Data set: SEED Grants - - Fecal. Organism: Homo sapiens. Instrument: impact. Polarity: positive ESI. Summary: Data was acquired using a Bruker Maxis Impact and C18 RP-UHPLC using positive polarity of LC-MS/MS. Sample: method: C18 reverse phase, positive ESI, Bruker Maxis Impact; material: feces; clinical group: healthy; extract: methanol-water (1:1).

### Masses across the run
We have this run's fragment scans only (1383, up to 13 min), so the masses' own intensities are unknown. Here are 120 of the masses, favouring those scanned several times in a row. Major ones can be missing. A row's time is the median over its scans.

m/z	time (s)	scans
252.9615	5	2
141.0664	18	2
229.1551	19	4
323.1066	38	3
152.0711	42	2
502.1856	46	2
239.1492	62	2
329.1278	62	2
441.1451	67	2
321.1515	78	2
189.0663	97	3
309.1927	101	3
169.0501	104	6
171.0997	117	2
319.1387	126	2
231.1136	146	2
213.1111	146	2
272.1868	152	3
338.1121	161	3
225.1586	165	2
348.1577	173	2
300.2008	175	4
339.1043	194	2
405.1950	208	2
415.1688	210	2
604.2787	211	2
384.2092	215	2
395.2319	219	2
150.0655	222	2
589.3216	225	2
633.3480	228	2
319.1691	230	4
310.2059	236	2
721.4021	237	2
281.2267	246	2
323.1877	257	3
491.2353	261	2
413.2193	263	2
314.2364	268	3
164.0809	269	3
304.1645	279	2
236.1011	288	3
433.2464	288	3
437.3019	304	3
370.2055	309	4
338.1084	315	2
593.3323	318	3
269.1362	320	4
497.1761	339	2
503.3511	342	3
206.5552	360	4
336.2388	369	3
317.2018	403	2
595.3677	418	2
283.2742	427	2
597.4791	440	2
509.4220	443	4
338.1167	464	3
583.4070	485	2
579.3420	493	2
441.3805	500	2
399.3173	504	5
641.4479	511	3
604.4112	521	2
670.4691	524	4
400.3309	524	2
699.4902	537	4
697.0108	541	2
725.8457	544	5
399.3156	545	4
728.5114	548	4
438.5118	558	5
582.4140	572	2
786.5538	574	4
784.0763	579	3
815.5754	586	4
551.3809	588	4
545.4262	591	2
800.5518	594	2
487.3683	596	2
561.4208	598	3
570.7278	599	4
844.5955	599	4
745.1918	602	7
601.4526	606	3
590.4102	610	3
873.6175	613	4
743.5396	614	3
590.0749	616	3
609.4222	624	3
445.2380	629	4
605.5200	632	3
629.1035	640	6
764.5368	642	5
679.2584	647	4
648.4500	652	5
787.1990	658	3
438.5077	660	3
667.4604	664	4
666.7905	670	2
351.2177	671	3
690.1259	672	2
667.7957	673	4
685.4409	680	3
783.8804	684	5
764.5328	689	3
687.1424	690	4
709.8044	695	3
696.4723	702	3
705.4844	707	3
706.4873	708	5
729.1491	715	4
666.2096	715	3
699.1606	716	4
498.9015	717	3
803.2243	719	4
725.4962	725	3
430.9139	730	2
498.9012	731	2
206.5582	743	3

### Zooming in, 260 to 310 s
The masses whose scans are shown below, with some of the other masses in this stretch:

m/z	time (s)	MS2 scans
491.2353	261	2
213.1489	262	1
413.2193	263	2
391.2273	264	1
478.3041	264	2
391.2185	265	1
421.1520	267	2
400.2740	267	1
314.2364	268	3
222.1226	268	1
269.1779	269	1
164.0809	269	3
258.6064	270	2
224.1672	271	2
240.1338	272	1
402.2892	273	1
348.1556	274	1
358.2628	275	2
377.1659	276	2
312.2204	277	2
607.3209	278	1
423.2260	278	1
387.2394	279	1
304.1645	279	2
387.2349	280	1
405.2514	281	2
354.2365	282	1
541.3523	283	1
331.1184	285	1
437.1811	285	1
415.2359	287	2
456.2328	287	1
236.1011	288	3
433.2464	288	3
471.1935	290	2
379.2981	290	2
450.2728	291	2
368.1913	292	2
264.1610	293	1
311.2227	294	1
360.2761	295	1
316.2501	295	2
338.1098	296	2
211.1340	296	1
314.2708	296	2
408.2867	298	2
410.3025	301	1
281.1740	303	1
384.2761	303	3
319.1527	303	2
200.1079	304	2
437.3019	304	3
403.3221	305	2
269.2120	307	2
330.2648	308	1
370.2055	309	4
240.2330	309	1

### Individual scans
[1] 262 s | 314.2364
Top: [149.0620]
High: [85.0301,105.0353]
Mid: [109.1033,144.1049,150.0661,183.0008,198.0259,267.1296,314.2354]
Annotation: By mass alone: 109.1033 C8H13+, 85.0301 C4H5O2+.

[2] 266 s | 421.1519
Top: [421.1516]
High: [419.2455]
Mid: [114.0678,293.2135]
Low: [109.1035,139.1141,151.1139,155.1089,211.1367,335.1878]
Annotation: Tentative composition C19H26NaO9+. This ion alone may not settle the call.

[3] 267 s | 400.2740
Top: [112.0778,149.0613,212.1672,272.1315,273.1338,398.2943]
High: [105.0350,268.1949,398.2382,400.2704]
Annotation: Unknown.

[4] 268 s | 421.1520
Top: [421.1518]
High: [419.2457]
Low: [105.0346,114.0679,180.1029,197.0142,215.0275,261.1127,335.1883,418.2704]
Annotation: Tentative composition C19H26NaO9+. This ion alone may not settle the call.

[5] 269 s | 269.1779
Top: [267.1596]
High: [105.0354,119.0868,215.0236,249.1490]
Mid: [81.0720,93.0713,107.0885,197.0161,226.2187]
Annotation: Tentative composition C15H25O4+. This scan alone may not settle the call.

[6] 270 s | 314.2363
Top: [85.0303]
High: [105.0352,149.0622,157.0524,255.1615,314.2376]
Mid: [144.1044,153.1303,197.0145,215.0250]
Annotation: Precursor loses C3H9N to 255.1615. By mass alone: 85.0303 C4H5O2+.

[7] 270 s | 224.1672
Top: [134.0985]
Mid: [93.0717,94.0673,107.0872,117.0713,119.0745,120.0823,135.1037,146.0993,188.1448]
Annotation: Tentative composition C13H22NO2+. This scan alone may not settle the call. Confidence 0.62.
Fragment ions:
  188.1448: C13H18N+
  134.0985: C9H12N+
  120.0823: C8H10N+
  117.0713: C9H9+
  107.0872: C8H11+
  93.0717: C7H9+

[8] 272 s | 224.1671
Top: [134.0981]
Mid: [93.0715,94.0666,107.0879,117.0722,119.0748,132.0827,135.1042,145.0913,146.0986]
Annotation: Tentative composition C13H22NO2+. This scan alone may not settle the call. Confidence 0.72.
Fragment ions:
  146.0986: C10H12N+
  134.0981: C9H12N+
  94.0666: C6H8N+
  93.0715: C7H9+

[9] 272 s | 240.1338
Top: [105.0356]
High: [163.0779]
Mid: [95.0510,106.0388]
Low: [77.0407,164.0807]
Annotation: By mass alone: 95.0510 C6H7O+. Formula candidates: C11H18N3O3+, score 0.46.

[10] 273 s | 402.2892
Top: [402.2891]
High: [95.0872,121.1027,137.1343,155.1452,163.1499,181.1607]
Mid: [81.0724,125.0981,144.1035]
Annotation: By mass alone: 163.1499 C12H19+, 155.1452 C10H19O+, 137.1343 C10H17+, 125.0981 C8H13O+, 121.1027 C9H13+, 95.0872 C7H11+. Formula candidates: C21H40NO6+, score 0.09.

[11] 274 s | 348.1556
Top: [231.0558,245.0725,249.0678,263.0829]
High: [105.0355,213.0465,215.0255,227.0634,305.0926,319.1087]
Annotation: Not annotated.

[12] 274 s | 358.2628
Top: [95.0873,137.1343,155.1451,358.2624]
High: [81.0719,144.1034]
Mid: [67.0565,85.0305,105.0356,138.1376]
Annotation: Likely formula C19H35NO5 ([M+H]+, ion C19H36NO5+). Confidence 0.78.
Fragment ions:
  358.2624: precursor
  155.1451: C10H19O+
  144.1034: C7H14NO2+
  137.1343: C10H17+
  105.0356: C7H5O+
  95.0873: C7H11+
  81.0719: C6H9+

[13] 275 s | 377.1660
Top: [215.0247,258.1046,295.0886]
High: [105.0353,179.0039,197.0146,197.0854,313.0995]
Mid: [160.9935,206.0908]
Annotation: Formula candidates: C18H25N4O3S+, score 0.12.

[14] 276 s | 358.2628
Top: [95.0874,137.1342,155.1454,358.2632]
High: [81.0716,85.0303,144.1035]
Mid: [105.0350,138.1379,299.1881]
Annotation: Likely formula C19H35NO5 ([M+H]+, ion C19H36NO5+). Confidence 0.78.
Fragment ions:
  358.2632: precursor
  299.1881: C16H27O5+
  144.1035: C7H14NO2+
  137.1342: C10H17+
  105.0350: C7H5O+
  95.0874: C7H11+
  85.0303: C4H5O2+
  81.0716: C6H9+

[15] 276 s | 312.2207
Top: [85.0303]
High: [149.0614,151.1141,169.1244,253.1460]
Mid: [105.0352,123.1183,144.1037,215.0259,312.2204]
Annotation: Probably CAR 10:2, C17H29NO4, as [M+H]+. Confidence 0.72.
Fragment ions:
  312.2204: precursor
  253.1460: C14H21O4+
  169.1244: C10H17O2+
  149.0614: C9H9O2+
  144.1037: C7H14NO2+
  123.1183: C9H15+
  105.0352: C7H5O+
  85.0303: C4H5O2+

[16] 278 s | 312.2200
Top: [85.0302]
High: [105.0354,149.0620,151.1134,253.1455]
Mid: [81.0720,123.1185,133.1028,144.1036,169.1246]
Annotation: Ion formula C17H30NO4+; adduct and structure open. Confidence 0.98.
Fragment ions:
  253.1455: C14H21O4+
  169.1246: C10H17O2+
  151.1134: C10H15O+
  144.1036: C7H14NO2+
  133.1028: C10H13+
  123.1185: C9H15+
  105.0354: C7H5O+
  85.0302: C4H5O2+

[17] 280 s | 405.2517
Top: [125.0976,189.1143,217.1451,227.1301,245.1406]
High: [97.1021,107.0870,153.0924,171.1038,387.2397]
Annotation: Tentative composition C20H37O8+.
Fragment ions:
  387.2397: C20H35O7+
  245.1406: C12H21O5+
  227.1301: C12H19O4+
  217.1451: C11H21O4+
  189.1143: C9H17O4+
  171.1038: C9H15O3+
  153.0924: C9H13O2+
  125.0976: C8H13O+
  107.0870: C8H11+
  97.1021: C7H13+

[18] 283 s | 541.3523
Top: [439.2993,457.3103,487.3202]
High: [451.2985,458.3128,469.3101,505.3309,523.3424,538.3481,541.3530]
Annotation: Likely formula C28H48N2O8 ([M+H]+, ion C28H49N2O8+). Confidence 0.74.
Fragment ions:
  541.3530: precursor
  523.3424: C28H47N2O7+
  505.3309: C28H45N2O6+
  487.3202: C28H43N2O5+
  469.3101: C28H41N2O4+
  457.3103: C27H41N2O4+

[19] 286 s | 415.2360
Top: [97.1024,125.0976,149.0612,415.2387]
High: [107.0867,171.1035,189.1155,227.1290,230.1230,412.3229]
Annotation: Tentative composition C21H35O8+. Confidence 0.76.
Fragment ions:
  227.1290: C12H19O4+
  171.1035: C9H15O3+
  149.0612: C9H9O2+
  125.0976: C8H13O+
  107.0867: C8H11+
  97.1024: C7H13+

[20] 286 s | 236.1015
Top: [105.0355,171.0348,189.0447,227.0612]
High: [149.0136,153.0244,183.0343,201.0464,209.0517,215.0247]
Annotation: No annotation.

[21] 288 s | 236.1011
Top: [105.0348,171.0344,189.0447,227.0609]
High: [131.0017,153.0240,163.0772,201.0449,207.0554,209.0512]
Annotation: Unassigned.

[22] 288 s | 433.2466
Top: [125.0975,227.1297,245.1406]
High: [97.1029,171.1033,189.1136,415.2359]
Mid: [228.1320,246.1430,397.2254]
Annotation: Likely magnesium adduct ion: MgC18H39N3O5S+. Confidence 0.54.

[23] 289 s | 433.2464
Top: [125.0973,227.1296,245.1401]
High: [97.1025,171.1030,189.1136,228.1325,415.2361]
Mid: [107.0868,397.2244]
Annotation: Likely magnesium adduct ion: MgC18H39N3O5S+. Confidence 0.54.

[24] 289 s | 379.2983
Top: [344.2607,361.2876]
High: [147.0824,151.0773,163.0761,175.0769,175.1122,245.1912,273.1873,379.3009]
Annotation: Likely formula C22H38N2O3 ([M+H]+, ion C22H39N2O3+). Confidence 0.77.
Fragment ions:
  361.2876: C22H37N2O2+
  344.2607: C22H34NO2+
  245.1912: C17H25O+
  175.1122: C12H15O+
  175.0769: C11H11O2+
  163.0761: C10H11O2+
  151.0773: C9H11O2+
  147.0824: C10H11O+

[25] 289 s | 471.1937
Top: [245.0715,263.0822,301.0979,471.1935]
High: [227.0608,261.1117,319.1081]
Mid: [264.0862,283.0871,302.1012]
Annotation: Formula candidates: C25H31N2O5S+, score 0.08.

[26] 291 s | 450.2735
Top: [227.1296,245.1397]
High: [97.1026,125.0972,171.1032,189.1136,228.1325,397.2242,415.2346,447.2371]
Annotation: Tentative composition C21H40NO9+.
Fragment ions:
  415.2346: C21H35O8+
  397.2242: C21H33O7+
  245.1397: C12H21O5+
  227.1296: C12H19O4+
  189.1136: C9H17O4+
  171.1032: C9H15O3+
  125.0972: C8H13O+
  97.1026: C7H13+

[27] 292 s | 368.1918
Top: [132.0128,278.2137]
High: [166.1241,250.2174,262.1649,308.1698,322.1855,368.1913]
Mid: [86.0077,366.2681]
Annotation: Likely formula C19H29NO4S ([M+H]+, ion C19H30NO4S+). Confidence 0.85.
Fragment ions:
  368.1913: precursor
  322.1855: C18H28NO2S+
  308.1698: C17H26NO2S+
  278.2137: C17H28NO2+
  262.1649: C16H24NS+
  250.2174: C16H28NO+
  166.1241: C10H16NO+
  132.0128: C4H6NO2S+
  86.0077: C3H4NS+

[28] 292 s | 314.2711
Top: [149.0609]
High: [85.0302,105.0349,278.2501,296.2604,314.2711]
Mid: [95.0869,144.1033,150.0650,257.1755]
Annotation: Ion formula C18H36NO3+; adduct and structure open. Confidence 1.00.
Fragment ions:
  314.2711: precursor
  296.2604: C18H34NO2+
  278.2501: C18H32NO+
  105.0349: C7H5O+
  95.0869: C7H11+
  85.0302: C4H5O2+

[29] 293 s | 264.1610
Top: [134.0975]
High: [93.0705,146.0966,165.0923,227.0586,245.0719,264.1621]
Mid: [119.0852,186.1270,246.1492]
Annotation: Precursor loses H2O to 246.1492. Formula candidates: C15H22NO3+, score 0.85. Under C15H22NO3+: assigned product ions: 246.1492 C15H20NO2+, 186.1270 C13H16N+, 165.0923 C10H13O2+, 146.0966 C10H12N+, 134.0975 C9H12N+, 119.0852 C9H11+, 93.0705 C7H9+.

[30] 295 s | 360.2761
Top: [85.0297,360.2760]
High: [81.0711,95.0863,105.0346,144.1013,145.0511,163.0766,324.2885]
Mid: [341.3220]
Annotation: acylcarnitine; CAR 12:0;O; C19H37NO5; [M+H]+. The places of the oxygens and of any double bond are not determined.
Fragment ions:
  360.2760: precursor
  163.0766: C10H11O2+
  145.0511: C6H9O4+
  144.1013: C7H14NO2+
  105.0346: C7H5O+
  95.0863: C7H11+
  85.0297: C4H5O2+
  81.0711: C6H9+

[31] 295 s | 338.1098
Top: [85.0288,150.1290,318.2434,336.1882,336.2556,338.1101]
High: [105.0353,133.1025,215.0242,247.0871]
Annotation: By mass alone: 150.1290 C10H16N+.

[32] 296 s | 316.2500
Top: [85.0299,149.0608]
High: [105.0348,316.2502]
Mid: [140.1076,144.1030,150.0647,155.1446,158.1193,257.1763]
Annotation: Level 3: CAR 10:0 | C17H33NO4 | [M+H]+. The spectrum gives chain length, not branching or attachment site.
Fragment ions:
  316.2502: precursor
  257.1763: C14H25O4+
  158.1193: C8H16NO2+
  155.1446: C10H19O+
  149.0608: C9H9O2+
  144.1030: C7H14NO2+
  140.1076: C8H14NO+
  105.0348: C7H5O+
  85.0299: C4H5O2+

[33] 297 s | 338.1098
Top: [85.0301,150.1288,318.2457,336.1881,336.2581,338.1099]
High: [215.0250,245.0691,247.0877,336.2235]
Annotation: By mass alone: 150.1288 C10H16N+, 85.0301 C4H5O2+.

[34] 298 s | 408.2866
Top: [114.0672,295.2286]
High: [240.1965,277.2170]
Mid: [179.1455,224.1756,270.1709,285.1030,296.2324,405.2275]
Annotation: Formula candidates: C22H38N3O4+, score 0.33; C20H43NO5P+, score 0.09.

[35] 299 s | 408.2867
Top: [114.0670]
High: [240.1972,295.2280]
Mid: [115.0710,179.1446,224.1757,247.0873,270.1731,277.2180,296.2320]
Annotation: Formula candidates: C22H38N3O4+, score 0.32.

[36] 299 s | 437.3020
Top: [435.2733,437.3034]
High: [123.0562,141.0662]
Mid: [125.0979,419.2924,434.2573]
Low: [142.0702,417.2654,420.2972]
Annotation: Precursor loses H2O to 419.2924. By mass alone: 125.0979 C8H13O+.

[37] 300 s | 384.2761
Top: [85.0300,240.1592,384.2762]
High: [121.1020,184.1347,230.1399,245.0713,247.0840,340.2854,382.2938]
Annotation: Tentative composition C21H38NO5+. Confidence 0.86.
Fragment ions:
  384.2762: precursor
  340.2854: C20H38NO3+
  240.1592: C13H22NO3+
  230.1399: C11H20NO4+
  184.1347: C10H18NO2+
  121.1020: C9H13+
  85.0300: C4H5O2+

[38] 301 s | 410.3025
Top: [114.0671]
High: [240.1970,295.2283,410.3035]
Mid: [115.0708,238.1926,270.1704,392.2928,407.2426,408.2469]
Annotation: Precursor loses H2O to 392.2928. Formula candidates: C22H40N3O4+, score 0.57. If right, neutral C22H39N3O4, [M+H]+. Under C22H40N3O4+: assigned product ions: 392.2928 C22H38N3O3+, 295.2283 C18H31O3+, 270.1704 C14H24NO4+, 240.1970 C14H26NO2+, 238.1926 C13H24N3O+, 114.0671 C4H8N3O+.

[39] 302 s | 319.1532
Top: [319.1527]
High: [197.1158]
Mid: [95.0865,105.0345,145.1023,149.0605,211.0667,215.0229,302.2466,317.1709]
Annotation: Tentative composition C16H24NaO5+. This spectrum alone may not be enough to confirm it.

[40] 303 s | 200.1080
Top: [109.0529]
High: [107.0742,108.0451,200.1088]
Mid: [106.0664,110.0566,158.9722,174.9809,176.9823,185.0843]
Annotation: [M+H]+ of C13H13NO; a weak lead is 3-(4-methylanilino)phenol, Cc1ccc(Nc2cccc(O)c2)cc1 or something close to it. Confidence 0.50. Likely class: Benzene and substituted derivatives.
Fragment ions:
  200.1088: precursor
  108.0451: C6H6NO+
  106.0664: C7H8N+

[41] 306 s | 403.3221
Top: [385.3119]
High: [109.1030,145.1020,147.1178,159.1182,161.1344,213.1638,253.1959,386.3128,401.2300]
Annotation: Ion formula C26H43O3+; adduct and structure open. Confidence 1.00. Likely class: Steroids and steroid derivatives.
Fragment ions:
  385.3119: C26H41O2+
  213.1638: C16H21+
  161.1344: C12H17+
  159.1182: C12H15+
  147.1178: C11H15+
  145.1020: C11H13+
  109.1030: C8H13+

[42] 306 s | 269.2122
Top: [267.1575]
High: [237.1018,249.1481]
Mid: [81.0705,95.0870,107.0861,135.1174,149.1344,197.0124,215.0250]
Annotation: By mass alone: 149.1344 C11H17+, 95.0870 C7H11+.

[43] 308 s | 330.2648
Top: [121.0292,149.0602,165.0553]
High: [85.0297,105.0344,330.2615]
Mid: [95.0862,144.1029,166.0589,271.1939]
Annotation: By mass alone: 85.0297 C4H5O2+.

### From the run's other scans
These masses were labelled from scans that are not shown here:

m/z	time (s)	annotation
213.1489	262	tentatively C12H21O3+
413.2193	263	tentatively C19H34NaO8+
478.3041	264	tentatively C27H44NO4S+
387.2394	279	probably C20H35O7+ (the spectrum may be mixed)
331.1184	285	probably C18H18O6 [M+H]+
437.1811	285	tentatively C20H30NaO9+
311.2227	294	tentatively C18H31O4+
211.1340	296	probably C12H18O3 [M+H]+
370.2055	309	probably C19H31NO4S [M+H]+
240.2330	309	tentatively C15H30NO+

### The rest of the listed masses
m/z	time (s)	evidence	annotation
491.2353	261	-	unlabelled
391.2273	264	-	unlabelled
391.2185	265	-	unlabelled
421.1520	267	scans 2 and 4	tentatively C19H26NaO9+
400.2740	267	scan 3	unlabelled
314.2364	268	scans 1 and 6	unlabelled
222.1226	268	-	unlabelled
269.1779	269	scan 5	tentatively C15H25O4+
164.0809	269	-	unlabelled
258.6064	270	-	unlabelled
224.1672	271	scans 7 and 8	tentatively C13H22NO2+
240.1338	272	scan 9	unlabelled
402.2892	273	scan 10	unlabelled
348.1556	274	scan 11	unlabelled
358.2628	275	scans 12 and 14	probably C19H35NO5 [M+H]+
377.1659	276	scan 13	unlabelled
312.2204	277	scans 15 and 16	likely CAR 10:2, C17H29NO4 [M+H]+
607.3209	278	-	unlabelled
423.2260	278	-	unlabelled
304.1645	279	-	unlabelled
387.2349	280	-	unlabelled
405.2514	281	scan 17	tentatively C20H37O8+
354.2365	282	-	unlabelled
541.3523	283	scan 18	probably C28H48N2O8 [M+H]+
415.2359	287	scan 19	tentatively C21H35O8+
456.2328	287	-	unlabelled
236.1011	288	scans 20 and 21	unlabelled
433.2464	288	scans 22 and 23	probably a magnesium adduct ion
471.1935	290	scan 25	unlabelled
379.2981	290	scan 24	probably C22H38N2O3 [M+H]+
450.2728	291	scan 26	tentatively C21H40NO9+
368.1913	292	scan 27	probably C19H29NO4S [M+H]+
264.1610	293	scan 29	unlabelled
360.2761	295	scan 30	CAR 12:0;O, C19H37NO5 [M+H]+
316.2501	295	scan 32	CAR 10:0, C17H33NO4 [M+H]+
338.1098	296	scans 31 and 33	unlabelled
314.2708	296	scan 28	C18H36NO3+
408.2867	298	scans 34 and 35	unlabelled
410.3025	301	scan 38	unlabelled
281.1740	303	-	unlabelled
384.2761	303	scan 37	tentatively C21H38NO5+
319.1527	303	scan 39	tentatively C16H24NaO5+
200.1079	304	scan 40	tentatively 3-(4-methylanilino)phenol or an isomer, C13H13NO [M+H]+
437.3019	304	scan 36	unlabelled
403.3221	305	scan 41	C26H43O3+
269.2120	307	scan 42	unlabelled
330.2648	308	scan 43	unlabelled